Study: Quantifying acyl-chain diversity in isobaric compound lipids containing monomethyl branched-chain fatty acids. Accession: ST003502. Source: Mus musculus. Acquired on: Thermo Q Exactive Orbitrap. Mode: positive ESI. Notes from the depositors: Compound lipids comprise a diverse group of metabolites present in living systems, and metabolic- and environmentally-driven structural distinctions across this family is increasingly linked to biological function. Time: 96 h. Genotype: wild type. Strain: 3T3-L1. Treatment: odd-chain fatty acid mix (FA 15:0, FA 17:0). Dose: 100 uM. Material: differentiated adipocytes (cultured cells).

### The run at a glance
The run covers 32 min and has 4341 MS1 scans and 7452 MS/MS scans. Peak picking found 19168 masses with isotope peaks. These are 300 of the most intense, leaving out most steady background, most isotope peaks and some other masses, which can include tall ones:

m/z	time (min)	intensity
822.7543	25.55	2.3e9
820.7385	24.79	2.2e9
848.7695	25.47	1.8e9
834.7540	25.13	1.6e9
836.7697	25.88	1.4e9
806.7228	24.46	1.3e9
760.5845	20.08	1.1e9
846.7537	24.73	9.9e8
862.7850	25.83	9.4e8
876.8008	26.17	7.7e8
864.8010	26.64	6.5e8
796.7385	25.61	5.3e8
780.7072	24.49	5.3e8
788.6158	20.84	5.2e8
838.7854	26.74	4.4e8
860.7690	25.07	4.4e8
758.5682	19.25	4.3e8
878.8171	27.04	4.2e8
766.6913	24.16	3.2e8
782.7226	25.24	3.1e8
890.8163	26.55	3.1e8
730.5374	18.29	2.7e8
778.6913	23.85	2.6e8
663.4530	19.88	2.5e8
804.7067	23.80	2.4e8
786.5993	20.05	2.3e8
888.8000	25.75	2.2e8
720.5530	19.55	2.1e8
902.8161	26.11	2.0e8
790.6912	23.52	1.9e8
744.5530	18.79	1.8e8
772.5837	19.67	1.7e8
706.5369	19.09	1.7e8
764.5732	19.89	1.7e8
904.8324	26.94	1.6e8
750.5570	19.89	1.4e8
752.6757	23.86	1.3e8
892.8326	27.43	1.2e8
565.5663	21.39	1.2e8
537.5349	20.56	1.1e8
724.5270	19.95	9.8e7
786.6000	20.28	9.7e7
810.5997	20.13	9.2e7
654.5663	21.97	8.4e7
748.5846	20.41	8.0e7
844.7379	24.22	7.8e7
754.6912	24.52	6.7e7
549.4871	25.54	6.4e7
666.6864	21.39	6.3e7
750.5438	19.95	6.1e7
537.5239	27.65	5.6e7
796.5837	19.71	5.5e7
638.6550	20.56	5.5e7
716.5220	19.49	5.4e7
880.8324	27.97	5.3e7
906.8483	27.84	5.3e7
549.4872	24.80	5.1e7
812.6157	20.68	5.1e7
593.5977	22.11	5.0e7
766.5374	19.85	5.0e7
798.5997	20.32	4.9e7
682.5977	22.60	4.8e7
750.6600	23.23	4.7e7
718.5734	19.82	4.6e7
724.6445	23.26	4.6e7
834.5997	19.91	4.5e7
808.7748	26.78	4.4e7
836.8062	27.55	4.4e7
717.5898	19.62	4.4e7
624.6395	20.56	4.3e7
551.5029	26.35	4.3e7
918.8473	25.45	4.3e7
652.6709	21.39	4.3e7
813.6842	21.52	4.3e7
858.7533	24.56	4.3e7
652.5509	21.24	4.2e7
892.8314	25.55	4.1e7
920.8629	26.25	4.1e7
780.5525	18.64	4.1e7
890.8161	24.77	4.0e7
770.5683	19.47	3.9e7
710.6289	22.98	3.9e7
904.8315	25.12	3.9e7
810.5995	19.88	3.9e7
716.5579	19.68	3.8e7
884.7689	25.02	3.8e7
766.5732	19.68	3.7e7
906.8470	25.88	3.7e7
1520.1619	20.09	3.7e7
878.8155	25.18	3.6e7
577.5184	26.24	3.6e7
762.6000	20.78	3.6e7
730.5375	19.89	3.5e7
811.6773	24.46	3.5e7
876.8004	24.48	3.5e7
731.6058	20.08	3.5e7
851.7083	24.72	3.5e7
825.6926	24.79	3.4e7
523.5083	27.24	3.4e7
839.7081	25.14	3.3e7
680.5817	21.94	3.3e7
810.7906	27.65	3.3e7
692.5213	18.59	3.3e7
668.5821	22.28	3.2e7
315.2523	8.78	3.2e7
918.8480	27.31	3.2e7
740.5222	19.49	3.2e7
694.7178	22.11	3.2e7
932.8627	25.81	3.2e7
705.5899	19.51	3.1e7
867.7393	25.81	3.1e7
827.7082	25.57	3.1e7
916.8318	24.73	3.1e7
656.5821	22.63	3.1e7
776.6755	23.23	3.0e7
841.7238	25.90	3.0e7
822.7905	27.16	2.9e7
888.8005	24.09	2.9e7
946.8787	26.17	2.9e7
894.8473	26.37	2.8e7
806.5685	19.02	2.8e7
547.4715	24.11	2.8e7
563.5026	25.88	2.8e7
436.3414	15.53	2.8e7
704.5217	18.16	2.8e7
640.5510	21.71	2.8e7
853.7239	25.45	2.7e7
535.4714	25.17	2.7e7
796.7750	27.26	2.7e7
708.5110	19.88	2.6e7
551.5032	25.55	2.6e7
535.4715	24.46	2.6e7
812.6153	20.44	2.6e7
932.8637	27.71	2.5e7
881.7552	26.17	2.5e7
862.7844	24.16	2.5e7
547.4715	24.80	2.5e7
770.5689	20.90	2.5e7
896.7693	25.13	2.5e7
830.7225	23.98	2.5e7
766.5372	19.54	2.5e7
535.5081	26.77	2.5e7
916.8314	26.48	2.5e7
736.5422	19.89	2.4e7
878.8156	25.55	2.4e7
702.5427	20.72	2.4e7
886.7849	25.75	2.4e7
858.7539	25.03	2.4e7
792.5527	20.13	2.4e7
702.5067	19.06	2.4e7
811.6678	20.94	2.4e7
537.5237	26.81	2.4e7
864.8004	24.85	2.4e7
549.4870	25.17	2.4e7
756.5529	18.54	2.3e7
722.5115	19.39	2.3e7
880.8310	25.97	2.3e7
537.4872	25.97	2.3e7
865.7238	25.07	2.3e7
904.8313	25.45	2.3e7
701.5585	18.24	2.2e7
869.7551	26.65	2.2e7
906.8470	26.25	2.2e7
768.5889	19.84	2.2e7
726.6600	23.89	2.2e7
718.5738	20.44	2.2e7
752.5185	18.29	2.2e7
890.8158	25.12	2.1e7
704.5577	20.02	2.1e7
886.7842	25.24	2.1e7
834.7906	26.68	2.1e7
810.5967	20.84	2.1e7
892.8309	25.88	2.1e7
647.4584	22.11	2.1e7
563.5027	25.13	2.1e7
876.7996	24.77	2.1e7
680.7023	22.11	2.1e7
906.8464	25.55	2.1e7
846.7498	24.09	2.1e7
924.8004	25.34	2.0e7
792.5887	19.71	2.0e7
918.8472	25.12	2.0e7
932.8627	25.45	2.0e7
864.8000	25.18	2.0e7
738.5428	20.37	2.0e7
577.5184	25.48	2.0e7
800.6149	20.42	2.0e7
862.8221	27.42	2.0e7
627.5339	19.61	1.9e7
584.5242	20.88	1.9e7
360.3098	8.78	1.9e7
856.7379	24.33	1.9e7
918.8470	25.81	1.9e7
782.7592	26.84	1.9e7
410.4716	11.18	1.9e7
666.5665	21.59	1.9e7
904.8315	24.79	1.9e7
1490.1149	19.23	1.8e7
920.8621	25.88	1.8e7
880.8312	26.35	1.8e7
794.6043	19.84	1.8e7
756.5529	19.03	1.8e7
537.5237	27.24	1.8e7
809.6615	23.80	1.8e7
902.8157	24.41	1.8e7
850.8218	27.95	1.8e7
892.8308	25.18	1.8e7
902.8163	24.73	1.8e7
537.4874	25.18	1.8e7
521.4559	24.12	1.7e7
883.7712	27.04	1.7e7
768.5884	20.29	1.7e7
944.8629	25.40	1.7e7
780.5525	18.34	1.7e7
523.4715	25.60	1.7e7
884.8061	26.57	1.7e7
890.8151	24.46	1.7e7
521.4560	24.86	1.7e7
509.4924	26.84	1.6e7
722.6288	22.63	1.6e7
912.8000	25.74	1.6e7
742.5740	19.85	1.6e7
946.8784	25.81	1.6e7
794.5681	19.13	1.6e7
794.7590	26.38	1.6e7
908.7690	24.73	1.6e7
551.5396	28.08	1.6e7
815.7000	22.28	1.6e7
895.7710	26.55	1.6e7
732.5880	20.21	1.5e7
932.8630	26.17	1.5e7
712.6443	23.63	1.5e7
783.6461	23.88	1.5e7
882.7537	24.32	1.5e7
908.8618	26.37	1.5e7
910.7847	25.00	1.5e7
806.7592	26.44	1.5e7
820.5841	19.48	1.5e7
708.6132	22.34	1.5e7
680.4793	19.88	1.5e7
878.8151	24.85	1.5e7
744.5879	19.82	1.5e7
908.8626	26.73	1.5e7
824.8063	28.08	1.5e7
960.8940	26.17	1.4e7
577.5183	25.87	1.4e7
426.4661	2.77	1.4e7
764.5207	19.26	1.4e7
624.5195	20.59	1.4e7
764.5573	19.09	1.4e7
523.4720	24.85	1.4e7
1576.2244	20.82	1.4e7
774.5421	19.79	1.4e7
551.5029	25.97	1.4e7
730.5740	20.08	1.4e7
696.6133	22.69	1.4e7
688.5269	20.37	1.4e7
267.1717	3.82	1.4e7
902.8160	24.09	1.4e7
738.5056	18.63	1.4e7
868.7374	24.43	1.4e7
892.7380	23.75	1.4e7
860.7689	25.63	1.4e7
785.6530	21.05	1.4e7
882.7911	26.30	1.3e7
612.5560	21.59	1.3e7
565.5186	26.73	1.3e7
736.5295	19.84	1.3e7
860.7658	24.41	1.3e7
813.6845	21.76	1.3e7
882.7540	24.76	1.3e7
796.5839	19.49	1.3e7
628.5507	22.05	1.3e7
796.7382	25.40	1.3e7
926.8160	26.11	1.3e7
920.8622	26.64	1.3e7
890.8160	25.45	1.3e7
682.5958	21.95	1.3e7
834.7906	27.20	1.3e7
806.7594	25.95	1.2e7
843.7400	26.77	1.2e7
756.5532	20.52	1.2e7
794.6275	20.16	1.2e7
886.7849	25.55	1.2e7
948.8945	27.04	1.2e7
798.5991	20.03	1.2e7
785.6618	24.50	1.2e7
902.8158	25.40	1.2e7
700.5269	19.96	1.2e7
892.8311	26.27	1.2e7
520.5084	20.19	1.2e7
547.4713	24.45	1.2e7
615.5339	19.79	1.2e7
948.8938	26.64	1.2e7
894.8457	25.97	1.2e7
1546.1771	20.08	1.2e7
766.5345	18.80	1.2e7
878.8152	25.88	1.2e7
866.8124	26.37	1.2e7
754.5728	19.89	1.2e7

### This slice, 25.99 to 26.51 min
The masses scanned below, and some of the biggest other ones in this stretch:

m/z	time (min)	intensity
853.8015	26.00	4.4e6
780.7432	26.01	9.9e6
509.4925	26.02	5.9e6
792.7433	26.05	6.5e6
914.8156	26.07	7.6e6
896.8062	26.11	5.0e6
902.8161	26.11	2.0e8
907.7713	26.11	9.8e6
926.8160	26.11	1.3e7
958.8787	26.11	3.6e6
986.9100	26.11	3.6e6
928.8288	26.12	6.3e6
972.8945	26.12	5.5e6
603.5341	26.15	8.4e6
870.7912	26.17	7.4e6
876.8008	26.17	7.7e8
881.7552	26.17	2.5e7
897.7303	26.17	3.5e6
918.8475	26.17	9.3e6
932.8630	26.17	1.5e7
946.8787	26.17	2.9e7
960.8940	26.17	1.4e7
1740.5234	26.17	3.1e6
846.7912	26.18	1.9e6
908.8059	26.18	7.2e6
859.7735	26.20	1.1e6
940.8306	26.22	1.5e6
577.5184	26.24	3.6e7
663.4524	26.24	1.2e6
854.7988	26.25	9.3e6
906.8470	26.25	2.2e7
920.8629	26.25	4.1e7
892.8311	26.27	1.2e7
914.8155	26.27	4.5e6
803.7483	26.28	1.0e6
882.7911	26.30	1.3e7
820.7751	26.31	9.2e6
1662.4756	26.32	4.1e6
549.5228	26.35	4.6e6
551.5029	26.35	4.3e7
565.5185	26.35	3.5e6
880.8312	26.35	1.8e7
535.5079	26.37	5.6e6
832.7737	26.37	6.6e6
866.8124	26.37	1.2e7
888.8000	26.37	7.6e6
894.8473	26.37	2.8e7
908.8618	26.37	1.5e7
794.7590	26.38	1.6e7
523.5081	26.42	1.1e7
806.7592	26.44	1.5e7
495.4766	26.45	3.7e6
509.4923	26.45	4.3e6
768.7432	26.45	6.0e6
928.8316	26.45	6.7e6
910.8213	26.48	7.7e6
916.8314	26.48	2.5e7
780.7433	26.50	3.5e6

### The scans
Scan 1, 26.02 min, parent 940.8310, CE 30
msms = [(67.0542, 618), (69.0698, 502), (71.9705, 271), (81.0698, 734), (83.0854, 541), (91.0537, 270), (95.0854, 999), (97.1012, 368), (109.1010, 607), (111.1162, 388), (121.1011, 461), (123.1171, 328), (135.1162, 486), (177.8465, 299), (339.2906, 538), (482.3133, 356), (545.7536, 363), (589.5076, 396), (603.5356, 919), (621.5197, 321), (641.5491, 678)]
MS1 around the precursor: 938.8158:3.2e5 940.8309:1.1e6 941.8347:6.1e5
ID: Composition C60H110NO6+; not identified further. (p = 1.00).
Peak assignments: 67.0542: C5H7+; 69.0698: C5H9+; 81.0698: C6H9+; 83.0854: C6H11+; 91.0537: C7H7+; 95.0854: C7H11+; 97.1012: C7H13+; 109.1010: C8H13+; 111.1162: C8H15+; 121.1011: C9H13+; 123.1171: C9H15+; 135.1162: C10H15+; 339.2906: C24H37N+•; 641.5491: C42H73O4+

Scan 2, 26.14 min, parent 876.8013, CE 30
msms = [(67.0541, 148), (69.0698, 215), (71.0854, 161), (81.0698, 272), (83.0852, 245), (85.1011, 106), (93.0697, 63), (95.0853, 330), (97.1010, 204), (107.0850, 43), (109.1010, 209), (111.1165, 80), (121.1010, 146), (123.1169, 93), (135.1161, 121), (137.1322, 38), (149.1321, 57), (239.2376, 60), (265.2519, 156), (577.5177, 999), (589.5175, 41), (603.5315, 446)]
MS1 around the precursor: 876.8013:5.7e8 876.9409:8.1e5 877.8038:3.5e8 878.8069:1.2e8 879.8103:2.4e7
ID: [M+NH4]+ of TG 52:2, C55H102O6 (rule-based lipid annotation). Only the total of carbons and double bonds is known.
Peak assignments: 67.0541: C5H7+; 69.0698: C5H9+; 71.0854: C5H11+; 81.0698: C6H9+; 83.0852: C6H11+; 85.1011: C6H13+; 93.0697: C7H9+; 95.0853: C7H11+; 97.1010: C7H13+; 107.0850: C8H11+; 109.1010: C8H13+; 111.1165: C8H15+; 121.1010: C9H13+; 123.1169: C9H15+; 135.1161: C10H15+; 149.1321: C11H17+; 265.2519: C18H33O+; 577.5177: C37H69O4+; 589.5175: C38H69O4+; 603.5315: C39H71O4+

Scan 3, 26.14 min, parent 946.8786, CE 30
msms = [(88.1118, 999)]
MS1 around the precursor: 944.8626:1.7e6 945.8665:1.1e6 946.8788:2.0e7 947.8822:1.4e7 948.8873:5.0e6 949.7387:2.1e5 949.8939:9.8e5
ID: Composition C60H116NO6+; not identified further. (p = 0.92)

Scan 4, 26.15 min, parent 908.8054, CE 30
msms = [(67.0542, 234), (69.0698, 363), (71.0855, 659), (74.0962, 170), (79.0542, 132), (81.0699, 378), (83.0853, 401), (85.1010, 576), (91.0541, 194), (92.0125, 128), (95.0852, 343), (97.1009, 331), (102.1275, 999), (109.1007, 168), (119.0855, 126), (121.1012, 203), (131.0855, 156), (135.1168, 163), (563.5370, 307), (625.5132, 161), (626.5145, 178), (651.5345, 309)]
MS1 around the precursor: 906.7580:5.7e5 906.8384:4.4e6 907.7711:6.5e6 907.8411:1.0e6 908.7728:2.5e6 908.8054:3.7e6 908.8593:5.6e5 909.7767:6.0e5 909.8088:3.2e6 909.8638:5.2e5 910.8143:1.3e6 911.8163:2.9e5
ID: Composition C59H106NO5+; not identified further. A better scan would help confirm this. (p = 0.91).
Peak assignments: 67.0542: C5H7+; 69.0698: C5H9+; 71.0855: C5H11+; 79.0542: C6H7+; 81.0699: C6H9+; 83.0853: C6H11+; 85.1010: C6H13+; 91.0541: C7H7+; 95.0852: C7H11+; 97.1009: C7H13+; 109.1007: C8H13+; 119.0855: C9H11+; 121.1012: C9H13+; 131.0855: C10H11+; 135.1168: C10H15+; 563.5370: C37H71O3+; 626.5145: C40H68NO4+; 651.5345: C43H71O4+

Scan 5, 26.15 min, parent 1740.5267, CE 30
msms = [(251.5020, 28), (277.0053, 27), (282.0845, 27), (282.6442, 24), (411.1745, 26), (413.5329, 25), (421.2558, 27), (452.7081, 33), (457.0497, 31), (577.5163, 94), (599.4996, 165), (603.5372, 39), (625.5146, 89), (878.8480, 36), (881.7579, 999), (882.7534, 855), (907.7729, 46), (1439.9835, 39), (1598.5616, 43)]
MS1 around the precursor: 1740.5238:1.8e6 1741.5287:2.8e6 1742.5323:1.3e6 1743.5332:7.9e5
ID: Comes out with scan 2, and the two masses fit one molecule, C55H102O6, as [M+NH4]+ there and [2M+Na]+ here. So this ion is probably C110H204NaO12+.

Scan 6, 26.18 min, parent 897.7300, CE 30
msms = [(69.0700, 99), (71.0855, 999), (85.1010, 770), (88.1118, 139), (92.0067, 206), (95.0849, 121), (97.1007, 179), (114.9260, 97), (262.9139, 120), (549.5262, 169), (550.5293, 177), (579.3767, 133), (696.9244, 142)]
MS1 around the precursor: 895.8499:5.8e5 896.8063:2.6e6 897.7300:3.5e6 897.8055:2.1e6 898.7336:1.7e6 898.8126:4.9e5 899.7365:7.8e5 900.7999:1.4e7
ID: Elutes with scan 2, and the two masses fit one molecule, C55H102O6, as [M+NH4]+ there and [M+K]+ here. The ion is then C55H102KO6+.
Peak assignments: 69.0700: C5H9+; 71.0855: C5H11+; 85.1010: C6H13+; 95.0849: C7H11+; 97.1007: C7H13+

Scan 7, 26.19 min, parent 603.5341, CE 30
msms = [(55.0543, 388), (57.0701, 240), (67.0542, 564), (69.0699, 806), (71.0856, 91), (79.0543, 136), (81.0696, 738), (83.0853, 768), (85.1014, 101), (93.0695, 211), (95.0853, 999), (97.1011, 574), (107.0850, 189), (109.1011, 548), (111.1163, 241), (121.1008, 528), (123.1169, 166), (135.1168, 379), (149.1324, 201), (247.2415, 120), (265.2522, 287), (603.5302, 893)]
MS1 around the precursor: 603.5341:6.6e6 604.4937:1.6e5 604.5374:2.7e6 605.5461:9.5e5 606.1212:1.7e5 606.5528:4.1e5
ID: Composition C39H71O4+; not identified further. (p = 1.00).
Peak assignments: 55.0543: C4H7+; 57.0701: C4H9+; 67.0542: C5H7+; 69.0699: C5H9+; 71.0856: C5H11+; 79.0543: C6H7+; 81.0696: C6H9+; 83.0853: C6H11+; 85.1014: C6H13+; 93.0695: C7H9+; 95.0853: C7H11+; 97.1011: C7H13+; 107.0850: C8H11+; 109.1011: C8H13+; 111.1163: C8H15+; 121.1008: C9H13+; 123.1169: C9H15+; 135.1168: C10H15+; 149.1324: C11H17+; 247.2415: C18H31+; 265.2522: C18H33O+; 603.5302: precursor

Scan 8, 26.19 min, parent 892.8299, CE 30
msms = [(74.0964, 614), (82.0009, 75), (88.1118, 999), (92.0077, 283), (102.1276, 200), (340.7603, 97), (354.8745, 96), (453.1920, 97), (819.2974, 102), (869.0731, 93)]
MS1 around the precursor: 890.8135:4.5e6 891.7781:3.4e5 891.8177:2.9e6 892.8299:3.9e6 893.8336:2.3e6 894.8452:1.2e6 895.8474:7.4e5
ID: Tentative composition C56H110NO6+. A better scan would help confirm this. (p = 0.85).
Peak assignments: 74.0964: C4H12N+; 88.1118: C5H14N+; 102.1276: C6H16N+

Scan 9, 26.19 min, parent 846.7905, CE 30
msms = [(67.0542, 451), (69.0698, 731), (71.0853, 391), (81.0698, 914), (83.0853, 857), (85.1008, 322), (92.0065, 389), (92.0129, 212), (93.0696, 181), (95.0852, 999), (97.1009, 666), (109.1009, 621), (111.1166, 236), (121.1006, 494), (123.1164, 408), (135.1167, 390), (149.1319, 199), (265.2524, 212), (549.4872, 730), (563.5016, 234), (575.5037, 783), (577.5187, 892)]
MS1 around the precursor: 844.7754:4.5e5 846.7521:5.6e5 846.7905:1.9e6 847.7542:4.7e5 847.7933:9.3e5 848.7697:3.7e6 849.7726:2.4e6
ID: Composition C54H104NO5+; not identified further. This ion alone may not settle the call. (p = 0.92).
Peak assignments: 67.0542: C5H7+; 69.0698: C5H9+; 71.0853: C5H11+; 81.0698: C6H9+; 83.0853: C6H11+; 85.1008: C6H13+; 93.0696: C7H9+; 95.0852: C7H11+; 97.1009: C7H13+; 109.1009: C8H13+; 111.1166: C8H15+; 121.1006: C9H13+; 123.1164: C9H15+; 135.1167: C10H15+; 149.1319: C11H17+; 265.2524: C18H33O+; 549.4872: C35H65O4+; 563.5016: C36H67O4+; 575.5037: C37H67O4+; 577.5187: C37H69O4+

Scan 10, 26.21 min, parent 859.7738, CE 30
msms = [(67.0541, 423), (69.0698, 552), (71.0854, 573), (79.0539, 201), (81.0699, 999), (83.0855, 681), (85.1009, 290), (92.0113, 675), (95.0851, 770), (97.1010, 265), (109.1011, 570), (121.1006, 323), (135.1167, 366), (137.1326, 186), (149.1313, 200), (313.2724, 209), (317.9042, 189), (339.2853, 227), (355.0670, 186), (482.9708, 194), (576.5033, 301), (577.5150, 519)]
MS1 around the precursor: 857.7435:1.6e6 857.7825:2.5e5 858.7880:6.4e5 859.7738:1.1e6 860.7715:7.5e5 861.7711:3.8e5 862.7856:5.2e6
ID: Appears at about the same time as scan 2, and the two masses fit one molecule, C55H102O6, as [M+NH4]+ there and [M+H]+ here. So this ion is probably C55H103O6+.
Peak assignments: 67.0541: C5H7+; 69.0698: C5H9+; 71.0854: C5H11+; 79.0539: C6H7+; 81.0699: C6H9+; 83.0855: C6H11+; 85.1009: C6H13+; 95.0851: C7H11+; 97.1010: C7H13+; 109.1011: C8H13+; 121.1006: C9H13+; 135.1167: C10H15+; 137.1326: C10H17+; 149.1313: C11H17+; 313.2724: C19H37O3+

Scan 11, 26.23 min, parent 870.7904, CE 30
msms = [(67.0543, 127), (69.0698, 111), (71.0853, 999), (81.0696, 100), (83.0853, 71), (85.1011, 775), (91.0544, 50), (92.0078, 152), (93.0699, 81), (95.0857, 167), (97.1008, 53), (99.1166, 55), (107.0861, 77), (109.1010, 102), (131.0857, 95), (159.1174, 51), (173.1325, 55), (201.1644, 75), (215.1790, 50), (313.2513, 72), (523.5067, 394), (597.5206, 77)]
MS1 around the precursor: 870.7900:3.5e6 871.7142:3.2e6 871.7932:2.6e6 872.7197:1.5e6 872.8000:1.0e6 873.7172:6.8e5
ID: Tentative composition C56H104NO5+. This ion alone may not settle the call. (p = 0.79).
Peak assignments: 67.0543: C5H7+; 69.0698: C5H9+; 71.0853: C5H11+; 81.0696: C6H9+; 83.0853: C6H11+; 85.1011: C6H13+; 91.0544: C7H7+; 93.0699: C7H9+; 95.0857: C7H11+; 97.1008: C7H13+; 99.1166: C7H15+; 107.0861: C8H11+; 109.1010: C8H13+; 131.0857: C10H11+; 159.1174: C12H15+; 173.1325: C13H17+; 215.1790: C16H23+; 313.2513: C22H33O+; 523.5067: C34H67O3+; 597.5206: C40H69O3+

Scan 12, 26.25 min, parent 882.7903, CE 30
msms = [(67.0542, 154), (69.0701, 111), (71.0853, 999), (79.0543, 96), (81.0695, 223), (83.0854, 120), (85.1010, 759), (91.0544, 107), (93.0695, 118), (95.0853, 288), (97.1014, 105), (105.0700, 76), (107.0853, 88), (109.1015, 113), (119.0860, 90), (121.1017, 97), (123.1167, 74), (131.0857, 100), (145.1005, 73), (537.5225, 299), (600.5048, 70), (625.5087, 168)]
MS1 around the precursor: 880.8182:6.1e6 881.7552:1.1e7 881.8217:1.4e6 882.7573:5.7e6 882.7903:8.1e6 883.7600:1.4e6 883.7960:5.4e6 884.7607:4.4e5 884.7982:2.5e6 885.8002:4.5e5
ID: Tentative composition C57H104NO5+.
Peak assignments: 67.0542: C5H7+; 69.0701: C5H9+; 71.0853: C5H11+; 79.0543: C6H7+; 81.0695: C6H9+; 83.0854: C6H11+; 85.1010: C6H13+; 91.0544: C7H7+; 93.0695: C7H9+; 95.0853: C7H11+; 97.1014: C7H13+; 105.0700: C8H9+; 107.0853: C8H11+; 109.1015: C8H13+; 119.0860: C9H11+; 121.1017: C9H13+; 123.1167: C9H15+; 131.0857: C10H11+; 145.1005: C11H13+; 537.5225: C35H69O3+

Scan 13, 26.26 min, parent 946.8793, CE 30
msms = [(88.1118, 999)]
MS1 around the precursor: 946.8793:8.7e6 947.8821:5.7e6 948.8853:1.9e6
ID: Tentative composition C60H116NO6+. A better scan would help confirm this. (p = 0.80)

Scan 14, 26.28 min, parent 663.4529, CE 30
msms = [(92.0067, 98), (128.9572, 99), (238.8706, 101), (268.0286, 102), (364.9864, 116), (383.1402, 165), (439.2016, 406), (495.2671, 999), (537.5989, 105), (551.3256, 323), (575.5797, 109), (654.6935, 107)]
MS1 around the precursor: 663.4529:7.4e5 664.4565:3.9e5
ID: Composition C42H64O4P+; not identified further.

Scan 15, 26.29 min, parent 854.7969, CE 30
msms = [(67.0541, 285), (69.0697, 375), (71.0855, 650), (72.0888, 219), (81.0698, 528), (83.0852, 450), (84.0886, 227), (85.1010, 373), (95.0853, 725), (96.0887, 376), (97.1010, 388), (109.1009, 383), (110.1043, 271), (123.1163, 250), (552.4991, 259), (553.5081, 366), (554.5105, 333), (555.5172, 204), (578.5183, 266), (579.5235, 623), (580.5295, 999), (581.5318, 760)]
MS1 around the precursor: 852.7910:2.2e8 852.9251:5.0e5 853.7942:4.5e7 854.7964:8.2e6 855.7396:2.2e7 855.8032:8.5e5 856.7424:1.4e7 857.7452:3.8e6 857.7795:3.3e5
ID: By mass alone: 123.1163 C9H15+, 109.1009 C8H13+, 97.1010 C7H13+, 95.0853 C7H11+, 85.1010 C6H13+, 83.0852 C6H11+, 81.0698 C6H9+, 71.0855 C5H11+, 69.0697 C5H9+, 67.0541 C5H7+. No confident formula. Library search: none.

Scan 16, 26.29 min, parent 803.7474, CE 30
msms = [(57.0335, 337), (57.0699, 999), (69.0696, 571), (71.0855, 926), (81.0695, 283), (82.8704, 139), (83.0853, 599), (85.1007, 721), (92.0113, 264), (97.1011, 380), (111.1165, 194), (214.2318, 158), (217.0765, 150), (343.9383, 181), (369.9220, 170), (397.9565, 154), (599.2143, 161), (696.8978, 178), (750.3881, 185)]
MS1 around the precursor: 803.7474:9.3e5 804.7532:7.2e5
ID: By mass alone: 111.1165 C8H15+, 97.1011 C7H13+, 85.1007 C6H13+, 83.0853 C6H11+, 81.0695 C6H9+, 71.0855 C5H11+, 69.0696 C5H9+, 57.0699 C4H9+, 57.0335 C3H5O+. No confident formula. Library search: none.

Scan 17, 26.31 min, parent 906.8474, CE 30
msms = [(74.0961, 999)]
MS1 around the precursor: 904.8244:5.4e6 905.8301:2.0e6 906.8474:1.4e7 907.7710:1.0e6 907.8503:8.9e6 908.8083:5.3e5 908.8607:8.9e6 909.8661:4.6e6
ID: Tentative composition C57H112NO6+. (p = 0.83)

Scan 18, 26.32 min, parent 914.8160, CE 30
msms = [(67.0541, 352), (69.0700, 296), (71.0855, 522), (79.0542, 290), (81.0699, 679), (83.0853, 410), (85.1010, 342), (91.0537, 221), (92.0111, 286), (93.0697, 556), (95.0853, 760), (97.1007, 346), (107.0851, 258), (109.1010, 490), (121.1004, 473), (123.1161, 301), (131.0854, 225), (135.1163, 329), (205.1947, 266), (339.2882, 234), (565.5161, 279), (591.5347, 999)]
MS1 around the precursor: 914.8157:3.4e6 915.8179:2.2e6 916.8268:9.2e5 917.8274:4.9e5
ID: Tentative composition C58H108NO6+.
Peak assignments: 67.0541: C5H7+; 69.0700: C5H9+; 71.0855: C5H11+; 79.0542: C6H7+; 81.0699: C6H9+; 83.0853: C6H11+; 85.1010: C6H13+; 91.0537: C7H7+; 93.0697: C7H9+; 95.0853: C7H11+; 97.1007: C7H13+; 107.0851: C8H11+; 109.1010: C8H13+; 121.1004: C9H13+; 123.1161: C9H15+; 131.0854: C10H11+; 135.1163: C10H15+; 205.1947: C15H25+; 339.2882: C21H39O3+; 565.5161: C36H69O4+; 591.5347: C38H71O4+

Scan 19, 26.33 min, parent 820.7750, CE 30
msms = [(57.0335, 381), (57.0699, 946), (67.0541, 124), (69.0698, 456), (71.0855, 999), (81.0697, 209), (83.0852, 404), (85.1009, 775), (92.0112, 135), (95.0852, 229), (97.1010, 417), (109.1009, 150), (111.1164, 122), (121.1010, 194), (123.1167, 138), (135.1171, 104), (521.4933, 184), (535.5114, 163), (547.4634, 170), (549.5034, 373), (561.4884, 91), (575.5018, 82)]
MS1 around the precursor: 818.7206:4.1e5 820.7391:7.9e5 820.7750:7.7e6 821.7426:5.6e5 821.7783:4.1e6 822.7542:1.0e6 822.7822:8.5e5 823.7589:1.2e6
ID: Tentative composition C52H102NO5+.
Peak assignments: 57.0335: C3H5O+; 57.0699: C4H9+; 67.0541: C5H7+; 69.0698: C5H9+; 71.0855: C5H11+; 81.0697: C6H9+; 83.0852: C6H11+; 85.1009: C6H13+; 95.0852: C7H11+; 97.1010: C7H13+; 109.1009: C8H13+; 111.1164: C8H15+; 121.1010: C9H13+; 123.1167: C9H15+; 135.1171: C10H15+; 521.4933: C34H65O3+

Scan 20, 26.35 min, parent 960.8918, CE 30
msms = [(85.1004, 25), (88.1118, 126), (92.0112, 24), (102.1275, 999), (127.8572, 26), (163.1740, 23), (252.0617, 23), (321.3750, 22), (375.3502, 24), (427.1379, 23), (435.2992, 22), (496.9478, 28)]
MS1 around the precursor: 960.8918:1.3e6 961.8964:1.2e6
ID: Tentative composition C61H118NO6+. (p = 0.59)

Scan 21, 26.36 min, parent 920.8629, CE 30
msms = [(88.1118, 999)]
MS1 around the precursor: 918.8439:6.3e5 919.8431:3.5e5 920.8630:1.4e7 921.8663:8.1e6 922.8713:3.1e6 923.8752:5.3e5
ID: Composition C58H114NO6+; not identified further. A better scan would help confirm this. (p = 0.91)

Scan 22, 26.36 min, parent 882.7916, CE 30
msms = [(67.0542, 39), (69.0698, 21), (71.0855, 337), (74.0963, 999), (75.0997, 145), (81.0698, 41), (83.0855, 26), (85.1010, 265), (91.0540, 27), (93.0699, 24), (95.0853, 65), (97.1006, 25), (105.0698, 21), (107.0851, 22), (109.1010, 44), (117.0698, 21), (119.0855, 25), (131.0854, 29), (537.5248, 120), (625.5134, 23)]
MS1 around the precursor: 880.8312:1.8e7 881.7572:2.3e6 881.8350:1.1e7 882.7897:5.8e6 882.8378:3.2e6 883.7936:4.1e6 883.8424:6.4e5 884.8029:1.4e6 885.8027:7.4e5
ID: Tentative composition C57H104NO5+. A better scan would help confirm this. (p = 0.90).
Peak assignments: 71.0855: C5H11+; 81.0698: C6H9+; 85.1010: C6H13+; 95.0853: C7H11+; 109.1010: C8H13+

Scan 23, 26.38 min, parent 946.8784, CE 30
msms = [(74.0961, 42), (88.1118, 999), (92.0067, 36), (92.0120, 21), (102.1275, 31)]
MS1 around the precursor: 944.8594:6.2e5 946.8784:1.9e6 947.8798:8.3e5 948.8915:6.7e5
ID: Tentative composition C60H116NO6+. A better scan would help confirm this. (p = 0.80)

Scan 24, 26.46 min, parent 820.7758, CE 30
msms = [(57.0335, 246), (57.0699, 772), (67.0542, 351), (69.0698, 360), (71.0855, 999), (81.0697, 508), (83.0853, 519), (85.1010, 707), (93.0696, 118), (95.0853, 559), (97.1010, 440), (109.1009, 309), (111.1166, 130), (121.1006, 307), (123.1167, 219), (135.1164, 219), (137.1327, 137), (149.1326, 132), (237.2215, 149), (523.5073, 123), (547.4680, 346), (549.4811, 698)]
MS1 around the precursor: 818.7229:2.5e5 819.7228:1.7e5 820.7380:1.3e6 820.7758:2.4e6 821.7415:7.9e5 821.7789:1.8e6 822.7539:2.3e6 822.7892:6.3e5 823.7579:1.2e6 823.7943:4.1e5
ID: Tentative composition C52H102NO5+.
Peak assignments: 57.0335: C3H5O+; 57.0699: C4H9+; 67.0542: C5H7+; 69.0698: C5H9+; 71.0855: C5H11+; 81.0697: C6H9+; 83.0853: C6H11+; 85.1010: C6H13+; 93.0696: C7H9+; 95.0853: C7H11+; 97.1010: C7H13+; 109.1009: C8H13+; 111.1166: C8H15+; 121.1006: C9H13+; 123.1167: C9H15+; 135.1164: C10H15+; 137.1327: C10H17+; 149.1326: C11H17+; 237.2215: C16H29O+; 523.5073: C34H67O3+

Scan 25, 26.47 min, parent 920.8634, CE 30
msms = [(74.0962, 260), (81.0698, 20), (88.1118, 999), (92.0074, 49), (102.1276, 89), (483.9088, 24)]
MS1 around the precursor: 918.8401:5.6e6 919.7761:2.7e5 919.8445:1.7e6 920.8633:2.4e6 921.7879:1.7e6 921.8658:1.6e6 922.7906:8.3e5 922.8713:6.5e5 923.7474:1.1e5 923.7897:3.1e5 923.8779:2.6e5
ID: Tentative composition C58H114NO6+. (p = 0.84)

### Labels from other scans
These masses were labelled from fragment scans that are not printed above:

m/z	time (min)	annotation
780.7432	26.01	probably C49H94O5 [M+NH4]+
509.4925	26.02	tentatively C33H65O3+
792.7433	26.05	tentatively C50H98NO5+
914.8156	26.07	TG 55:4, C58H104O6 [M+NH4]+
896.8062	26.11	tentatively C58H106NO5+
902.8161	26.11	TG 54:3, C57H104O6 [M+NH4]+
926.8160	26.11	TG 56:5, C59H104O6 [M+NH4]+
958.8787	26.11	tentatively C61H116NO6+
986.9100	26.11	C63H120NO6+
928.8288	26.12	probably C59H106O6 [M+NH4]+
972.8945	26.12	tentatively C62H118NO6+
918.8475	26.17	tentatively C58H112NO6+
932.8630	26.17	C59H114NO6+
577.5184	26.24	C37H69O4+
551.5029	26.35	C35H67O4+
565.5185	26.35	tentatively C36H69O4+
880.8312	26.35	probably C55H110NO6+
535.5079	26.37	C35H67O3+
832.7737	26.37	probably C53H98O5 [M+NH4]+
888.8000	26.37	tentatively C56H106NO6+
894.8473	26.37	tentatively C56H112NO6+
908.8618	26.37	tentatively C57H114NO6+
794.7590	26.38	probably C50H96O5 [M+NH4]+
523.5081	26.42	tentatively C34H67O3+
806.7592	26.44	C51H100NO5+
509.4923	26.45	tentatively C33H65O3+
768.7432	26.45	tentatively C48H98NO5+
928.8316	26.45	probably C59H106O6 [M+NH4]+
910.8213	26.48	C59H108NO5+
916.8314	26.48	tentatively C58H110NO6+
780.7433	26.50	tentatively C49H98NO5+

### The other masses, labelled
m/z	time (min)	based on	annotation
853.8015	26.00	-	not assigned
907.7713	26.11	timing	probably [M+Na]+ of the molecule that gives 902.8161 (TG 54:3)
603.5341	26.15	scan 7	C39H71O4+
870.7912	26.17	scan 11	tentatively C56H104NO5+
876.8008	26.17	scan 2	TG 52:2, C55H102O6 [M+NH4]+
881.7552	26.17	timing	probably [M+Na]+ of the molecule that gives 876.8008 (TG 52:2)
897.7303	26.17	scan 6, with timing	probably [M+K]+ of the molecule that gives 876.8008 (TG 52:2)
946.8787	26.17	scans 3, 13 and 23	C60H116NO6+
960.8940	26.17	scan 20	tentatively C61H118NO6+
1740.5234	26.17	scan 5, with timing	probably [2M+Na]+ of the molecule that gives 876.8008 (TG 52:2)
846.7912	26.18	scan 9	probably C54H104NO5+
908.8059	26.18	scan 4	probably C59H106NO5+
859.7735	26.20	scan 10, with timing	probably [M+H]+ of the molecule that gives 876.8008 (TG 52:2)
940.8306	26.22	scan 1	C60H110NO6+
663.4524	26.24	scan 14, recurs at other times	probably C42H64O4P+ (perhaps background, or a peak's tail)
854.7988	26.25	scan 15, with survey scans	probably an isotope peak of 850.7855
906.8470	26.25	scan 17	tentatively C57H112NO6+
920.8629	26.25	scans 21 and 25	probably C58H114NO6+
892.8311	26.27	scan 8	tentatively C56H110NO6+
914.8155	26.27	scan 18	tentatively C58H108NO6+
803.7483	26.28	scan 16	not assigned
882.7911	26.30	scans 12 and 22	tentatively C57H104NO5+
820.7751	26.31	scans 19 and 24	tentatively C52H102NO5+
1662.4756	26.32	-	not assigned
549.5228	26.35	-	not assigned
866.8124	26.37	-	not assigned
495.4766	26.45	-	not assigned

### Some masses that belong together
- At 26.11 min, 2 masses probably come from one molecule, TG 54:3 (C57H104O6): 902.8161 [M+NH4]+ and 907.7713 [M+Na]+.
- At 26.17 min, 5 masses probably come from one molecule, TG 52:2 (C55H102O6): 876.8008 [M+NH4]+, 859.7735 [M+H]+, 881.7552 [M+Na]+, 897.7303 [M+K]+ and 1740.5234 [2M+Na]+.